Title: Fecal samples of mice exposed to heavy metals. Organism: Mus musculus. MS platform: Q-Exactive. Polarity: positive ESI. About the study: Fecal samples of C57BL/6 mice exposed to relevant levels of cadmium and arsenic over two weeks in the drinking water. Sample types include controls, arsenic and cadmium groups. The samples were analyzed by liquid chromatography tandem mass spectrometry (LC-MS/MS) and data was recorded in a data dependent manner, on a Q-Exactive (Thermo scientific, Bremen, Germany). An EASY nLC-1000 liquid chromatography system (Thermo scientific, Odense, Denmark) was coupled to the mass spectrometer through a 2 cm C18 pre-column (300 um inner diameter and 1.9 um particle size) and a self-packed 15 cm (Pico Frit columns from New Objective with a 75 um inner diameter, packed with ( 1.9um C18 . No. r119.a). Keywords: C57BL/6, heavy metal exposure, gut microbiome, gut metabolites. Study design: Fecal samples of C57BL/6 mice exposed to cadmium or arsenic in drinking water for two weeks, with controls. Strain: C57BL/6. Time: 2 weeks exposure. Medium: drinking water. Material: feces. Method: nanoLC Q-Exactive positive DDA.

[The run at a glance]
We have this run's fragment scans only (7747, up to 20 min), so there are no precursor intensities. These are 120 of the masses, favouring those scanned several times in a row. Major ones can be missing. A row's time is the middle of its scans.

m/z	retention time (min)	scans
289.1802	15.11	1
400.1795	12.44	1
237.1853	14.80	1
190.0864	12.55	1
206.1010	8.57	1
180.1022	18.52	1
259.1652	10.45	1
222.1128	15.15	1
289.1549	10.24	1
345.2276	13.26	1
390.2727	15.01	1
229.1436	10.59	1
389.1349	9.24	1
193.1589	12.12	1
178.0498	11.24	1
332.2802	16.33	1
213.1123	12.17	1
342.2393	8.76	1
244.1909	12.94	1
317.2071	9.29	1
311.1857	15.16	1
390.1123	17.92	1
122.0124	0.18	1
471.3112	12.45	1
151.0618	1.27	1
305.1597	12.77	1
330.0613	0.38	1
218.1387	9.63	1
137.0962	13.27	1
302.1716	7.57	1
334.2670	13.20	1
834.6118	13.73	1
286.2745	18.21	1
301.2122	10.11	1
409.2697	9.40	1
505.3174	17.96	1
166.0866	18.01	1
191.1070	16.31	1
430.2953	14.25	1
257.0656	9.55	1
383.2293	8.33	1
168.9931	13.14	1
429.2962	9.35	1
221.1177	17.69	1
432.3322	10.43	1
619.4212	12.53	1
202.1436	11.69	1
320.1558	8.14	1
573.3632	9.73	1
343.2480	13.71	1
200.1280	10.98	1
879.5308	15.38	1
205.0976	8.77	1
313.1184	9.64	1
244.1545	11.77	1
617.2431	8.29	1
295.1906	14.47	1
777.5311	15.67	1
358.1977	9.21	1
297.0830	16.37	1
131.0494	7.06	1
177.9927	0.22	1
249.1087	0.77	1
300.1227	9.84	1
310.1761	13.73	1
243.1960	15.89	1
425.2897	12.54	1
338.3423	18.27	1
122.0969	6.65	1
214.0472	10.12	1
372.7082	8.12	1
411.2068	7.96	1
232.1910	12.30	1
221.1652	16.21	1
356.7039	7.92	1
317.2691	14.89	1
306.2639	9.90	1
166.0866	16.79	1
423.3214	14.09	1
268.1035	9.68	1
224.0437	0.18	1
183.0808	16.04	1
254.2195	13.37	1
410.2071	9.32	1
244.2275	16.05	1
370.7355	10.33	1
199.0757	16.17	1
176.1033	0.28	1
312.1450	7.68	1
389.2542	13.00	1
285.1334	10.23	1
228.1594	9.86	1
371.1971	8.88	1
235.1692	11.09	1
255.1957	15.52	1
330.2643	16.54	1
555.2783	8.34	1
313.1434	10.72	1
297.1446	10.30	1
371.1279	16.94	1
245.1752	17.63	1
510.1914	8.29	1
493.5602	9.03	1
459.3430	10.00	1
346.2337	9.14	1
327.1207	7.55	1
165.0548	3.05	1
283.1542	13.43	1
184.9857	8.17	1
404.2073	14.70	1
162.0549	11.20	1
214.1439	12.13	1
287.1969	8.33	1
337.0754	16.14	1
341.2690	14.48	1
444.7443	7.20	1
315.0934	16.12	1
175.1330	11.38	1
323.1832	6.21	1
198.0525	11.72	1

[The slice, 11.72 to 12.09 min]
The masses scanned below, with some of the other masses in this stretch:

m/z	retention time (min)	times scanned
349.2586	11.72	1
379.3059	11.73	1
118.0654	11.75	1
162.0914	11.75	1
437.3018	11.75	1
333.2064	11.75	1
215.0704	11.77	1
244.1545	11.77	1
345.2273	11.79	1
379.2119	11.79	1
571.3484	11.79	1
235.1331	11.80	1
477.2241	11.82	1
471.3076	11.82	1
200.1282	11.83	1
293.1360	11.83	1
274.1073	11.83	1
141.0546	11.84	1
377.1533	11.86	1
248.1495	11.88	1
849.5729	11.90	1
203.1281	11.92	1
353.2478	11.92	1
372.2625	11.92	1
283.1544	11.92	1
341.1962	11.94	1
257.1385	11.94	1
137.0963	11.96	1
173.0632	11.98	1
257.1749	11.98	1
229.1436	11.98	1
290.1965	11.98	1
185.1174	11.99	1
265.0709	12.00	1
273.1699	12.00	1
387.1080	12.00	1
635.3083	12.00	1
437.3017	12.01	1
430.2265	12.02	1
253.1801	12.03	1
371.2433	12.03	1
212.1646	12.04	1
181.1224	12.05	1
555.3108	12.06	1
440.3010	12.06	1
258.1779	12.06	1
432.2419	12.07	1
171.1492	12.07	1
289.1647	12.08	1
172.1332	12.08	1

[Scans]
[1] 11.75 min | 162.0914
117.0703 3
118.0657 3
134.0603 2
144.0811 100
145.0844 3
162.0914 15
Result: Likely formula C10H11NO ([M+H]+, ion C10H12NO+).
Possible structures for C10H11NO [M+H]+ (probability):
- Indole-3-ethanol, OCCc1c[nH]c2ccccc12, p=0.32
- 2-(2H-isoindol-5-yl)ethanol, OCCc1ccc2c[nH]cc2c1, p=0.03
- none of these, p=0.65
Annotated peaks:
- 144.0811 = C10H10N+ loss of H2O
- 162.0914 = C10H12NO+ (precursor)

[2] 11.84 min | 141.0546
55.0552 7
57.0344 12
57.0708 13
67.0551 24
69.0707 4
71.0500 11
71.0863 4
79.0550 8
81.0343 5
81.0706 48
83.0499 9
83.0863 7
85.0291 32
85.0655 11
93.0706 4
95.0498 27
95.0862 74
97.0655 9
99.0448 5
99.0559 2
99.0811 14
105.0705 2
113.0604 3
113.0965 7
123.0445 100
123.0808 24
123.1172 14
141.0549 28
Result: The ion is C7H9O3+.
Annotated peaks:
- 55.0552 = C4H7+ loss of C3H2O3
- 57.0344 = C3H5O+ loss of C4H4O2
- 57.0708 = C4H9+ loss of C3O3
- 67.0551 = C5H7+ loss of C2H2O3
- 71.0500 = C4H7O+ loss of C3H2O2
- 79.0550 = C6H7+ loss of CH2O3
- 81.0343 = C5H5O+ loss of C2H4O2
- 83.0499 = C5H7O+ loss of C2H2O2
- 85.0291 = C4H5O2+ loss of C3H4O
- 85.0655 = C5H9O+ loss of C2O2
- 95.0498 = C6H7O+ loss of CH2O2
- 97.0655 = C6H9O+ loss of CO2
- 99.0448 = C5H7O2+ loss of C2H2O
- 123.0445 = C7H7O2+ loss of H2O
- 141.0549 = C7H9O3+ (precursor)

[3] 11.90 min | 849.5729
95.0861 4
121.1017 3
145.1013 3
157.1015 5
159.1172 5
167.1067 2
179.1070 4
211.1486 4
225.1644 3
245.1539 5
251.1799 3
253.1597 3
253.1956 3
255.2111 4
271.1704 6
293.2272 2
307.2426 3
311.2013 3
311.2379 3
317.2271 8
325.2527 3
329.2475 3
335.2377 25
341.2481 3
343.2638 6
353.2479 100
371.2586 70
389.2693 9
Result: The ion is C48H81O12+.
Annotated peaks:
- 157.1015 = C12H13+
- 159.1172 = C12H15+
- 179.1070 = C11H15O2+
- 245.1539 = C16H21O2+
- 271.1704 = C18H23O2+
- 317.2271 = C24H29+
- 335.2377 = C24H31O+
- 343.2638 = C23H35O2+
- 353.2479 = C24H33O2+
- 371.2586 = C24H35O3+
- 389.2693 = C24H37O4+

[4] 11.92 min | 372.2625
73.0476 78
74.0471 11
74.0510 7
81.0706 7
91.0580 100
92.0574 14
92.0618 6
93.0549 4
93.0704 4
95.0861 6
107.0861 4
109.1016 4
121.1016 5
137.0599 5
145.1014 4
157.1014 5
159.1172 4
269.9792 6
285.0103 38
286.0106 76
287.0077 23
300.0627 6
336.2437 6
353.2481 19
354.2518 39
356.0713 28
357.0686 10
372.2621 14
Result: The ion is C24H35O3+. What was isolated is the M+1 isotope of that ion.

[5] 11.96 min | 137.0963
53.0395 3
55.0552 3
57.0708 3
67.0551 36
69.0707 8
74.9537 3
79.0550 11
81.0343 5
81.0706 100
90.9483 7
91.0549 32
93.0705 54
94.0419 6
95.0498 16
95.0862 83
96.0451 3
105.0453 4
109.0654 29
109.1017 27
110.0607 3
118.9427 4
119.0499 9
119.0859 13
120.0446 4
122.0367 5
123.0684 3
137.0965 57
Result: The ion is C9H13O+.
Annotated peaks:
- 67.0551 = C5H7+ loss of C4H6O
- 69.0707 = C5H9+ loss of C4H4O
- 79.0550 = C6H7+ loss of C3H6O
- 81.0343 = C5H5O+ loss of C4H8
- 81.0706 = C6H9+ loss of C3H4O
- 91.0549 = C7H7+ loss of C2H6O
- 93.0705 = C7H9+ loss of C2H4O
- 95.0498 = C6H7O+ loss of C3H6
- 95.0862 = C7H11+ loss of C2H2O
- 109.0654 = C7H9O+ loss of C2H4
- 109.1017 = C8H13+ loss of CO
- 119.0859 = C9H11+ loss of H2O
- 137.0965 = C9H13O+ (precursor)

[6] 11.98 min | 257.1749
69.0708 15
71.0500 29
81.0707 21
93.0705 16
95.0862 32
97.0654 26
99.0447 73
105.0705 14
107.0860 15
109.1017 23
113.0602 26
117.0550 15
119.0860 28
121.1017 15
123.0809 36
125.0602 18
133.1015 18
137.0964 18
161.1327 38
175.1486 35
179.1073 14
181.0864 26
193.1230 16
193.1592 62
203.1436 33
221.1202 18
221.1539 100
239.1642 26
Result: The ion is C14H25O4+.
Annotated peaks:
- 69.0708 = C5H9+ loss of C9H16O4
- 71.0500 = C4H7O+ loss of C10H18O3
- 81.0707 = C6H9+ loss of C8H16O4
- 93.0705 = C7H9+ loss of C7H16O4
- 95.0862 = C7H11+ loss of C7H14O4
- 97.0654 = C6H9O+ loss of C8H16O3
- 99.0447 = C5H7O2+ loss of C9H18O2
- 105.0705 = C8H9+
- 107.0860 = C8H11+ loss of C6H14O4
- 109.1017 = C8H13+ loss of C6H12O4
- 113.0602 = C6H9O2+ loss of C8H16O2
- 117.0550 = C5H9O3+ loss of C9H16O
- 119.0860 = C9H11+
- 121.1017 = C9H13+ loss of C5H12O4
- 123.0809 = C8H11O+ loss of C6H14O3
- 125.0602 = C7H9O2+ loss of C7H16O2
- 133.1015 = C10H13+
- 137.0964 = C9H13O+ loss of C5H12O3
- 161.1327 = C12H17+
- 175.1486 = C13H19+
- 179.1073 = C11H15O2+
- 193.1230 = C12H17O2+
- 193.1592 = C13H21O+ loss of CH2O2 + H2O
- 203.1436 = C14H19O+ loss of 3 H2O
- 221.1539 = C14H21O2+ loss of 2 H2O
- 239.1642 = C14H23O3+ loss of H2O

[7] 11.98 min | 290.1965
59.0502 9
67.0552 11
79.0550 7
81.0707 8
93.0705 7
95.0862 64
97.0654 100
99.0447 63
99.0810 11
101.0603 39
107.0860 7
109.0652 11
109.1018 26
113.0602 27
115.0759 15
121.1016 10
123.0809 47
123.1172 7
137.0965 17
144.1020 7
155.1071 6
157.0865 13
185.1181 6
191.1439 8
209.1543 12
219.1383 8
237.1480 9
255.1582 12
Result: Likely formula C14H24O5 ([M+NH4]+, ion C14H28NO5+).
Annotated peaks:
- 59.0502 = C3H7O+
- 67.0552 = C5H7+
- 79.0550 = C6H7+
- 81.0707 = C6H9+
- 93.0705 = C7H9+
- 95.0862 = C7H11+ loss of C7H17NO5
- 97.0654 = C6H9O+ loss of C8H19NO4
- 99.0447 = C5H7O2+ loss of C9H21NO3
- 99.0810 = C6H11O+ loss of C8H17NO4
- 101.0603 = C5H9O2+ loss of C9H19NO3
- 107.0860 = C8H11+
- 109.0652 = C7H9O+
- 109.1018 = C8H13+ loss of C6H15NO5
- 113.0602 = C6H9O2+ loss of C8H19NO3
- 115.0759 = C6H11O2+ loss of C8H17NO3
- 121.1016 = C9H13+
- 123.0809 = C8H11O+
- 123.1172 = C9H15+ loss of C5H13NO5
- 137.0965 = C9H13O+
- 155.1071 = C9H15O2+ loss of C5H13NO3
- 157.0865 = C8H13O3+ loss of C6H15NO2
- 185.1181 = C10H17O3+ loss of C4H11NO2
- 191.1439 = C13H19O+
- 209.1543 = C13H21O2+
- 219.1383 = C14H19O2+

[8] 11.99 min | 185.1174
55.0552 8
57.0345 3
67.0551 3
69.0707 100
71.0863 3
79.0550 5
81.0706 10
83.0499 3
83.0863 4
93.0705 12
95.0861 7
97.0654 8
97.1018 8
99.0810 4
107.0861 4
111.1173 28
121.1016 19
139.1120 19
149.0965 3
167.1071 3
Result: The ion is C10H17O3+.
Annotated peaks:
- 55.0552 = C4H7+ loss of C6H10O3
- 69.0707 = C5H9+ loss of C5H8O3
- 79.0550 = C6H7+ loss of C4H10O3
- 81.0706 = C6H9+ loss of C4H8O3
- 93.0705 = C7H9+ loss of C3H8O3
- 95.0861 = C7H11+ loss of C3H6O3
- 97.0654 = C6H9O+ loss of C4H8O2
- 97.1018 = C7H13+ loss of C3H4O3
- 99.0810 = C6H11O+ loss of C4H6O2
- 107.0861 = C8H11+ loss of C2H6O3
- 111.1173 = C8H15+ loss of C2H2O3
- 121.1016 = C9H13+ loss of CH2O2 + H2O
- 139.1120 = C9H15O+ loss of CH2O2

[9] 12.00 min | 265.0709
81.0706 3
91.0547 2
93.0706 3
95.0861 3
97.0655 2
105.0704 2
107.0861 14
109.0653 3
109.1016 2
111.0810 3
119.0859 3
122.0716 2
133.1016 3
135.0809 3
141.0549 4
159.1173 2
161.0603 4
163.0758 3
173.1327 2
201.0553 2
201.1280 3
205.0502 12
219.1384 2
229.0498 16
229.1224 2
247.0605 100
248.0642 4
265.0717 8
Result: Likely formula C13H12O6 ([M+H]+, ion C13H13O6+).
Annotated peaks:
- 205.0502 = C11H9O4+ loss of C2H4O2
- 229.0498 = C13H9O4+ loss of 2 H2O
- 247.0605 = C13H11O5+ loss of H2O
- 265.0717 = C13H13O6+ (precursor)

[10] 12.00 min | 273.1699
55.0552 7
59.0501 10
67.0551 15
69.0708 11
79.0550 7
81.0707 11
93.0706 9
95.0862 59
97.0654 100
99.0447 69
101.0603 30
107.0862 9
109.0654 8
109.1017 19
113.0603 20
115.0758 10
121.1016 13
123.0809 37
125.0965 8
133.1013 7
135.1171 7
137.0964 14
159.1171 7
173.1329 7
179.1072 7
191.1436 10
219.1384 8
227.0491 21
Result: Elutes with scan 7, and the two masses fit one molecule, C14H24O5, as [M+NH4]+ there and [M+H]+ here. The ion is then C14H25O5+.
Annotated peaks:
- 55.0552 = C4H7+
- 59.0501 = C3H7O+
- 67.0551 = C5H7+
- 69.0708 = C5H9+
- 79.0550 = C6H7+ loss of C8H18O5
- 81.0707 = C6H9+ loss of C8H16O5
- 93.0706 = C7H9+ loss of C7H16O5
- 95.0862 = C7H11+ loss of C7H14O5
- 97.0654 = C6H9O+ loss of C8H16O4
- 99.0447 = C5H7O2+ loss of C9H18O3
- 101.0603 = C5H9O2+ loss of C9H16O3
- 107.0862 = C8H11+ loss of C6H14O5
- 109.0654 = C7H9O+ loss of C7H16O4
- 109.1017 = C8H13+ loss of C6H12O5
- 113.0603 = C6H9O2+ loss of C8H16O3
- 115.0758 = C6H11O2+ loss of C8H14O3
- 121.1016 = C9H13+ loss of C5H12O5
- 123.0809 = C8H11O+ loss of C6H14O4
- 125.0965 = C8H13O+ loss of C6H12O4
- 133.1013 = C10H13+
- 135.1171 = C10H15+ loss of C4H10O5
- 137.0964 = C9H13O+ loss of C5H12O4
- 159.1171 = C12H15+
- 173.1329 = C13H17+
- 179.1072 = C11H15O2+
- 191.1436 = C13H19O+
- 219.1384 = C14H19O2+ loss of 3 H2O

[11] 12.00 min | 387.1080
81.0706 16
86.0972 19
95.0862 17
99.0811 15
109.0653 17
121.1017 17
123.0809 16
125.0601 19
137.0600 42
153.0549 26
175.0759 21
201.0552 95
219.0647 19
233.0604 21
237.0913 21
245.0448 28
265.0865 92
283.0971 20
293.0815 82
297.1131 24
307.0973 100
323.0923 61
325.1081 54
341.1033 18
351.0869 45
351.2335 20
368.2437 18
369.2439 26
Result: Formula only (level 4): ion C20H19O8+; adduct uncertain.
Annotated peaks:
- 81.0706 = C6H9+
- 95.0862 = C7H11+
- 99.0811 = C6H11O+
- 109.0653 = C7H9O+
- 121.1017 = C9H13+
- 123.0809 = C8H11O+
- 125.0601 = C7H9O2+
- 137.0600 = C8H9O2+
- 153.0549 = C8H9O3+
- 175.0759 = C11H11O2+
- 201.0552 = C12H9O3+ loss of C8H10O5
- 233.0604 = C16H9O2+ loss of C4H10O6
- 237.0913 = C16H13O2+ loss of C4H6O6
- 245.0448 = C13H9O5+ loss of C7H10O3
- 265.0865 = C17H13O3+ loss of C3H6O5
- 283.0971 = C17H15O4+ loss of C3H4O4
- 293.0815 = C18H13O4+ loss of C2H6O4
- 297.1131 = C18H17O4+ loss of C2H2O4
- 307.0973 = C19H15O4+ loss of CH4O4
- 323.0923 = C19H15O5+ loss of CH2O2 + H2O
- 325.1081 = C19H17O5+ loss of CH2O3
- 341.1033 = C19H17O6+ loss of CH2O2
- 351.0869 = C20H15O6+ loss of 2 H2O

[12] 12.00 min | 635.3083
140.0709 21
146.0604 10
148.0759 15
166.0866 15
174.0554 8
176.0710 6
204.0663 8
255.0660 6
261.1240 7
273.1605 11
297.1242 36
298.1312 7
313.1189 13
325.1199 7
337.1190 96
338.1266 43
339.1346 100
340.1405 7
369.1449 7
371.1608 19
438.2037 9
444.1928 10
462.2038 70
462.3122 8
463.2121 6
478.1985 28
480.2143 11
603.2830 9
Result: Likely formula C34H42N4O8 ([M+H]+, ion C34H43N4O8+).
Possible structures for C34H42N4O8 [M+H]+ (probability):
- CCC1=C(C)C(Cc2[nH]c(C3c4[nH]c(CC5NC(=O)C(C)=C5CCO)c(C)c4C(=O)C3C(=O)OC)c(CCC(=O)O)c2C)NC1=O (in silico), p=0.21
- none of these, p=0.79
Annotated peaks:
- 140.0709 = C7H10NO2+
- 146.0604 = C9H8NO+
- 148.0759 = C9H10NO+
- 166.0866 = C9H12NO2+
- 174.0554 = C10H8NO2+
- 176.0710 = C10H10NO2+
- 204.0663 = C11H10NO3+
- 255.0660 = C15H11O4+
- 261.1240 = C14H17N2O3+
- 273.1605 = C16H21N2O2+
- 297.1242 = C17H17N2O3+
- 298.1312 = C14H20NO6+
- 313.1189 = C17H17N2O4+
- 325.1199 = C18H17N2O4+
- 337.1190 = C19H17N2O4+
- 338.1266 = C16H20NO7+
- 339.1346 = C19H19N2O4+
- 369.1449 = C20H21N2O5+
- 371.1608 = C20H23N2O5+
- 438.2037 = C24H28N3O5+ loss of C10H15NO3
- 444.1928 = C26H26N3O4+ loss of C8H17NO4
- 462.2038 = C26H28N3O5+ loss of C8H15NO3
- 462.3122 = C29H40N3O2+ loss of C5H3NO6
- 478.1985 = C26H28N3O6+ loss of C8H15NO2
- 480.2143 = C26H30N3O6+ loss of C8H13NO2
- 603.2830 = C33H39N4O7+ loss of CH4O

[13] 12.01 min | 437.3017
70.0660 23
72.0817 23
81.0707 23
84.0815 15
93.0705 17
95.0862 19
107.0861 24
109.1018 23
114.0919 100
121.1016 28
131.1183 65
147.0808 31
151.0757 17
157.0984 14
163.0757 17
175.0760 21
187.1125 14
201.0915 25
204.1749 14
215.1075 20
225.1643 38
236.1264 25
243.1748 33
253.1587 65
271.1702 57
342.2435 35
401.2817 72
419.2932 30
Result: Likely formula C24H40N2O5 ([M+H]+, ion C24H41N2O5+).
Annotated peaks:
- 70.0660 = C4H8N+
- 72.0817 = C4H10N+
- 81.0707 = C6H9+
- 84.0815 = C5H10N+
- 93.0705 = C7H9+
- 95.0862 = C7H11+
- 107.0861 = C8H11+
- 109.1018 = C8H13+
- 114.0919 = C6H12NO+
- 121.1016 = C9H13+
- 131.1183 = C6H15N2O+
- 147.0808 = C10H11O+
- 151.0757 = C9H11O2+
- 157.0984 = C7H13N2O2+
- 163.0757 = C10H11O2+
- 175.0760 = C11H11O2+
- 187.1125 = C13H15O+
- 201.0915 = C13H13O2+
- 204.1749 = C14H22N+
- 215.1075 = C14H15O2+
- 225.1643 = C17H21+
- 243.1748 = C17H23O+ loss of C7H18N2O4
- 342.2435 = C22H32NO2+
- 401.2817 = C24H37N2O3+ loss of 2 H2O
- 419.2932 = C24H39N2O4+ loss of H2O

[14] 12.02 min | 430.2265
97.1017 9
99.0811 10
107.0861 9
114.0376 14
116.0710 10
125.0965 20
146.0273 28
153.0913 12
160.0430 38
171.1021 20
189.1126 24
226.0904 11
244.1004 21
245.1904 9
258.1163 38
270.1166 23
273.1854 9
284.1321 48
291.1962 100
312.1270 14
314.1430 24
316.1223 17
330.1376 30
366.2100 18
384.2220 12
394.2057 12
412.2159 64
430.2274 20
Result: Likely formula C21H35NO6S ([M+H]+, ion C21H36NO6S+).
Annotated peaks:
- 97.1017 = C7H13+
- 99.0811 = C6H11O+
- 107.0861 = C8H11+
- 114.0376 = C5H8NS+
- 116.0710 = C5H10NO2+
- 125.0965 = C8H13O+
- 146.0273 = C5H8NO2S+
- 153.0913 = C9H13O2+
- 160.0430 = C6H10NO2S+
- 171.1021 = C9H15O3+
- 189.1126 = C9H17O4+
- 226.0904 = C11H16NO2S+
- 244.1004 = C11H18NO3S+ loss of C10H18O3
- 245.1904 = C17H25O+ loss of C4H11NO5S
- 258.1163 = C12H20NO3S+ loss of C9H16O3
- 270.1166 = C13H20NO3S+ loss of C8H16O3
- 273.1854 = C18H25O2+
- 284.1321 = C14H22NO3S+ loss of C7H14O3
- 291.1962 = C18H27O3+ loss of C3H9NO3S
- 312.1270 = C15H22NO4S+ loss of C6H14O2
- 314.1430 = C15H24NO4S+ loss of C6H12O2
- 316.1223 = C14H22NO5S+ loss of C7H14O
- 330.1376 = C15H24NO5S+ loss of C6H12O
- 366.2100 = C20H32NO3S+ loss of CH2O2 + H2O
- 384.2220 = C20H34NO4S+ loss of CH2O2
- 394.2057 = C21H32NO4S+ loss of 2 H2O
- 412.2159 = C21H34NO5S+ loss of H2O
- 430.2274 = C21H36NO6S+ (precursor)

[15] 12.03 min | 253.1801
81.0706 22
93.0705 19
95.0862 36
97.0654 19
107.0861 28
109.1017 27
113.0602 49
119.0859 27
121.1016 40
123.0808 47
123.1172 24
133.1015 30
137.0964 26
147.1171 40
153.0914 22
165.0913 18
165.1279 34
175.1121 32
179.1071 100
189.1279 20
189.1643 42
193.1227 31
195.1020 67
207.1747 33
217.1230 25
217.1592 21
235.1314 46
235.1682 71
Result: Likely formula C15H24O3 ([M+H]+, ion C15H25O3+).
Annotated peaks:
- 81.0706 = C6H9+ loss of C9H16O3
- 93.0705 = C7H9+ loss of C8H16O3
- 95.0862 = C7H11+ loss of C8H14O3
- 97.0654 = C6H9O+ loss of C9H16O2
- 107.0861 = C8H11+ loss of C7H14O3
- 109.1017 = C8H13+ loss of C7H12O3
- 113.0602 = C6H9O2+ loss of C9H16O
- 119.0859 = C9H11+ loss of C6H14O3
- 121.1016 = C9H13+ loss of C6H12O3
- 123.0808 = C8H11O+ loss of C7H14O2
- 123.1172 = C9H15+ loss of C6H10O3
- 133.1015 = C10H13+ loss of C5H12O3
- 137.0964 = C9H13O+ loss of C6H12O2
- 147.1171 = C11H15+ loss of C4H10O3
- 153.0914 = C9H13O2+ loss of C6H12O
- 165.0913 = C10H13O2+ loss of C5H12O
- 165.1279 = C11H17O+ loss of C4H8O2
- 175.1121 = C12H15O+
- 179.1071 = C11H15O2+ loss of C4H10O
- 189.1279 = C13H17O+
- 189.1643 = C14H21+ loss of CH2O2 + H2O
- 193.1227 = C12H17O2+ loss of C3H8O
- 195.1020 = C11H15O3+ loss of C4H10
- 207.1747 = C14H23O+ loss of CH2O2
- 217.1592 = C15H21O+ loss of 2 H2O

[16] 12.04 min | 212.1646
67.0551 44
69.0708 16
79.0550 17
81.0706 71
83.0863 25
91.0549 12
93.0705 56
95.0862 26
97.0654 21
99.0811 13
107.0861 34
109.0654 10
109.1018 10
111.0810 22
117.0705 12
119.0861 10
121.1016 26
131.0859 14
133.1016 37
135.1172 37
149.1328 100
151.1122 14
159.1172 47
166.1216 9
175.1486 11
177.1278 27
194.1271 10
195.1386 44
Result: The ion is C12H22NO2+.
Annotated peaks:
- 67.0551 = C5H7+ loss of C7H15NO2
- 69.0708 = C5H9+ loss of C7H13NO2
- 79.0550 = C6H7+ loss of C6H15NO2
- 81.0706 = C6H9+ loss of C6H13NO2
- 83.0863 = C6H11+ loss of C6H11NO2
- 91.0549 = C7H7+
- 93.0705 = C7H9+ loss of C5H13NO2
- 95.0862 = C7H11+ loss of C5H11NO2
- 97.0654 = C6H9O+ loss of C6H13NO
- 99.0811 = C6H11O+ loss of C6H11NO
- 107.0861 = C8H11+ loss of C4H11NO2
- 109.0654 = C7H9O+ loss of C5H13NO
- 109.1018 = C8H13+ loss of C4H9NO2
- 111.0810 = C7H11O+ loss of C5H11NO
- 117.0705 = C9H9+
- 119.0861 = C9H11+
- 121.1016 = C9H13+ loss of C3H9NO2
- 131.0859 = C10H11+
- 133.1016 = C10H13+
- 135.1172 = C10H15+ loss of C2H7NO2
- 149.1328 = C11H17+ loss of CH5NO2
- 151.1122 = C10H15O+ loss of C2H7NO
- 159.1172 = C12H15+ loss of 2 H2O + NH3
- 177.1278 = C12H17O+ loss of H2O + NH3
- 195.1386 = C12H19O2+ loss of NH3

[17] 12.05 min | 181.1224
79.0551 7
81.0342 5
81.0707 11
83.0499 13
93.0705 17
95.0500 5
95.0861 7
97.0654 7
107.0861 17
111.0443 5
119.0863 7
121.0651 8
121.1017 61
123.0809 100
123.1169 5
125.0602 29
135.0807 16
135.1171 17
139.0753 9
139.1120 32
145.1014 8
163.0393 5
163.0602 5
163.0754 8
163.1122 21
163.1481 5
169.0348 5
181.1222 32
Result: The ion is C11H17O2+.
Annotated peaks:
- 79.0551 = C6H7+ loss of C5H10O2
- 81.0342 = C5H5O+ loss of C6H12O
- 81.0707 = C6H9+ loss of C5H8O2
- 83.0499 = C5H7O+ loss of C6H10O
- 93.0705 = C7H9+ loss of C4H8O2
- 95.0500 = C6H7O+ loss of C5H10O
- 95.0861 = C7H11+ loss of C4H6O2
- 97.0654 = C6H9O+ loss of C5H8O
- 107.0861 = C8H11+ loss of C3H6O2
- 111.0443 = C6H7O2+ loss of C5H10
- 119.0863 = C9H11+ loss of C2H6O2
- 121.0651 = C8H9O+ loss of C3H8O
- 121.1017 = C9H13+ loss of C2H4O2
- 123.0809 = C8H11O+ loss of C3H6O
- 123.1169 = C9H15+ loss of C2H2O2
- 125.0602 = C7H9O2+ loss of C4H8
- 135.0807 = C9H11O+ loss of C2H6O
- 135.1171 = C10H15+ loss of CH2O2
- 139.0753 = C8H11O2+ loss of C3H6
- 139.1120 = C9H15O+ loss of C2H2O
- 145.1014 = C11H13+ loss of 2 H2O
- 163.1122 = C11H15O+ loss of H2O
- 181.1222 = C11H17O2+ (precursor)

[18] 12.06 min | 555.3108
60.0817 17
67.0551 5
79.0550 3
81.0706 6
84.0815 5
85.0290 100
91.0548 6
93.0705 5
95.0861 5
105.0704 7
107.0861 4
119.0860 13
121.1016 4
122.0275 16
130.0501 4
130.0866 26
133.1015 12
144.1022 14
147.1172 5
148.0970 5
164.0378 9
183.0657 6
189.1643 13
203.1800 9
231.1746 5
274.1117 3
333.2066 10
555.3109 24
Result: By mass alone: 148.0970 C6H14NO3+, 133.1015 C10H13+, 119.0860 C9H11+, 105.0704 C8H9+, 95.0861 C7H11+, 93.0705 C7H9+, 91.0548 C7H7+, 85.0290 C4H5O2+, 84.0815 C5H10N+, 81.0706 C6H9+, 60.0817 C3H10N+. Ranked ion formulas (unconfirmed): C28H47N2O7S+ 0.25. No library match.

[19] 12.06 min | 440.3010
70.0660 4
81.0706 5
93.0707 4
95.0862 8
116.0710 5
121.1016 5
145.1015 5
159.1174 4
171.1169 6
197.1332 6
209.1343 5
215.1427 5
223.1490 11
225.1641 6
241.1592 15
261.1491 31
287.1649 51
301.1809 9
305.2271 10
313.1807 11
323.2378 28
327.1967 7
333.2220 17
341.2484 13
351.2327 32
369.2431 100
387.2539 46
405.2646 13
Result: Likely formula C24H38O6 ([M+NH4]+, ion C24H42NO6+). Likely class: Steroids and steroid derivatives.
Possible structures for C24H38O6 [M+NH4]+ (probability):
- CC(CCC(=O)O)C1CCC2C3C(O)CC4CC(O)CCC4(C)C3C(=O)C(O)C12C, p=0.15
- CC(CCC(=O)O)C1CCC2C3C(=O)C(O)C4CC(O)CCC4(C)C3CC(O)C12C, p=0.11
- CC(CCC(=O)O)C1CCC2C3C(O)CC4CC(O)CCC4(C)C3(O)CC(=O)C12C, p=0.04
- none of these, p=0.70
Annotated peaks:
- 81.0706 = C6H9+
- 95.0862 = C7H11+
- 121.1016 = C9H13+
- 145.1015 = C11H13+
- 159.1174 = C12H15+
- 171.1169 = C13H15+
- 197.1332 = C15H17+
- 209.1343 = C16H17+
- 223.1490 = C17H19+
- 225.1641 = C17H21+
- 241.1592 = C17H21O+
- 305.2271 = C23H29+
- 323.2378 = C23H31O+
- 327.1967 = C21H27O3+
- 341.2484 = C23H33O2+
- 351.2327 = C24H31O2+
- 369.2431 = C24H33O3+
- 387.2539 = C24H35O4+ loss of 2 H2O + NH3
- 405.2646 = C24H37O5+ loss of H2O + NH3

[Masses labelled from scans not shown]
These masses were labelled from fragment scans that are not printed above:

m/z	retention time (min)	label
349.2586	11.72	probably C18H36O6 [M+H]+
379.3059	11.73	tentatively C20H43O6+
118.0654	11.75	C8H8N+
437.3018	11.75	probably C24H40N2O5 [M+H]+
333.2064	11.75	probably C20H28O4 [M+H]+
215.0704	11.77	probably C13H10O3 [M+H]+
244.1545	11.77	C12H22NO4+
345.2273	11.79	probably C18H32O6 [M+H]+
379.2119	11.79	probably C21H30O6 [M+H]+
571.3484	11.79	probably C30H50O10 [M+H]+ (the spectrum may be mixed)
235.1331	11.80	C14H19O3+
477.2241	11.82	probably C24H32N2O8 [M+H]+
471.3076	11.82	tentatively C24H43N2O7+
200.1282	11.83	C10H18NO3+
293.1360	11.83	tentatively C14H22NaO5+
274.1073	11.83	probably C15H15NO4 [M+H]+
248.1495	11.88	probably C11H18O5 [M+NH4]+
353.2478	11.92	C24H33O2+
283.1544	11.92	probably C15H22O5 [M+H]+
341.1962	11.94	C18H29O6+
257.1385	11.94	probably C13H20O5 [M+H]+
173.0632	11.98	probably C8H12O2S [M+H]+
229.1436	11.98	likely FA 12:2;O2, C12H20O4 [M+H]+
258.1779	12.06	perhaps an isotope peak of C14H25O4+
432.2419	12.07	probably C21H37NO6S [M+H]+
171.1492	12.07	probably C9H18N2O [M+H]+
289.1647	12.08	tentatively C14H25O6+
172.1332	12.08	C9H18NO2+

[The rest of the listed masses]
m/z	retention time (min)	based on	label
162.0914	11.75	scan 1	probably C10H11NO [M+H]+
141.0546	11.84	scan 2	C7H9O3+
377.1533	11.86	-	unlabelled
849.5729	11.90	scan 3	C48H81O12+
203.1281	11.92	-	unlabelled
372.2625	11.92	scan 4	perhaps an isotope peak of C24H35O3+
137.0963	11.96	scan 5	C9H13O+
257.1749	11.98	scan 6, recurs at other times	C14H25O4+ (perhaps background, or a peak's tail)
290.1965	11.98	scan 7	probably C14H24O5 [M+NH4]+
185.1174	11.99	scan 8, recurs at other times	C10H17O3+ (perhaps background, or a peak's tail)
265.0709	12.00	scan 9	probably C13H12O6 [M+H]+
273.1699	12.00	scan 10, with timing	probably [M+H]+ of the molecule that gives 290.1965 (C14H24O5)
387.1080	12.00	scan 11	C20H19O8+
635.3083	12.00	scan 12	probably C34H42N4O8 [M+H]+
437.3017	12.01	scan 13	probably C24H40N2O5 [M+H]+
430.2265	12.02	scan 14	probably C21H35NO6S [M+H]+
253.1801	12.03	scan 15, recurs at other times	probably C15H24O3 [M+H]+ (perhaps background, or a peak's tail)
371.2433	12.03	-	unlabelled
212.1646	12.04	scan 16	C12H22NO2+
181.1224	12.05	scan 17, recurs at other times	C11H17O2+ (perhaps background, or a peak's tail)
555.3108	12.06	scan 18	unlabelled
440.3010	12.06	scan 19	probably C24H38O6 [M+NH4]+

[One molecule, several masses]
- At 11.98 min, 2 masses probably come from one molecule, C14H24O5: 290.1965 [M+NH4]+ and 273.1699 [M+H]+.